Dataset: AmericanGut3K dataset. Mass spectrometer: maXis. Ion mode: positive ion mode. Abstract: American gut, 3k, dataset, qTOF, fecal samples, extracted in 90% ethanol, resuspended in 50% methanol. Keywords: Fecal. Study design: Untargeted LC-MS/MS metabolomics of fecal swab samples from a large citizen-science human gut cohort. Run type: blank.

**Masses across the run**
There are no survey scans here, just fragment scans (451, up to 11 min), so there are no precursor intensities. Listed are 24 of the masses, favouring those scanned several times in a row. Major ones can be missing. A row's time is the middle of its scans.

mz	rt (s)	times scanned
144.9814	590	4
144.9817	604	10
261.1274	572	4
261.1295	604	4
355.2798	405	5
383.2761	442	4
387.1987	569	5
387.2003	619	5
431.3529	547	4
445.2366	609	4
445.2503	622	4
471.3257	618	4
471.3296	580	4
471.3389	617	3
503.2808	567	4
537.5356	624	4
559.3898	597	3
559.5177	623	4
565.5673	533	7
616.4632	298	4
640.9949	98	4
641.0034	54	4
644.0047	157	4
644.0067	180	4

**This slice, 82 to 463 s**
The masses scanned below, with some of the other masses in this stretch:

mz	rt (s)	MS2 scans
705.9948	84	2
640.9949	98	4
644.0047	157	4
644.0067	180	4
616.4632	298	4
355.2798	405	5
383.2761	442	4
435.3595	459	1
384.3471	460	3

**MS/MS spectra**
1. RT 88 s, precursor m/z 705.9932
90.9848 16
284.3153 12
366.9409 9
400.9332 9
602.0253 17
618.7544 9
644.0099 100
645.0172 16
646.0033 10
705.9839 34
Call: Formula only (level 4): C19H22FNO22S, [M+K]+.
Peak formulas, by exact mass: 90.9848 C2H3O2S+; 644.0099 C18H20FKNO21+ (loss of CH2OS); 645.0172 C18H21FKNO21+•

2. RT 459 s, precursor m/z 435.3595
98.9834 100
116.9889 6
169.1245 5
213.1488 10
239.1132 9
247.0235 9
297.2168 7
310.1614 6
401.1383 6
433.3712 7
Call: Ion formula C24H52O4P+; adduct and structure open. Likely class: Organic phosphoric acids and derivatives.
Structure candidates for C24H51O4P [M+H]+, most likely first: 43% Tris(2-ethylhexyl)phosphate, CCCCC(CC)COP(=O)(OCC(CC)CCCC)OCC(CC)CCCC; 3% trioctyl phosphate, CCCCCCCCOP(=O)(OCCCCCCCC)OCCCCCCCC; 54% not listed
Peak formulas, by exact mass: 98.9834 H4O4P+; 297.2168 C14H34O4P+

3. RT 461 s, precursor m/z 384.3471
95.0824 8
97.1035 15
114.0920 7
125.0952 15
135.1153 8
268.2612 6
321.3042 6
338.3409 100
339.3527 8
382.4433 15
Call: Ion formula C23H46NO3+; adduct and structure open.
Peak formulas, by exact mass: 114.0920 C6H12NO+; 125.0952 C8H13O+; 268.2612 C17H34NO+; 338.3409 C22H44NO+ (loss of CH2O2)

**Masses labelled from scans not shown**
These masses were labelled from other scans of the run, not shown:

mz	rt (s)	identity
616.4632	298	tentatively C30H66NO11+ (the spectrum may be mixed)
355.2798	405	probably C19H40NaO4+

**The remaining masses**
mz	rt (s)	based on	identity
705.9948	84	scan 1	probably C19H22FNO22S [M+K]+
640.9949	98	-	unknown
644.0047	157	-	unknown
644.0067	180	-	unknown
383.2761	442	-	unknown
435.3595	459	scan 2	C24H52O4P+
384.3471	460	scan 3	C23H46NO3+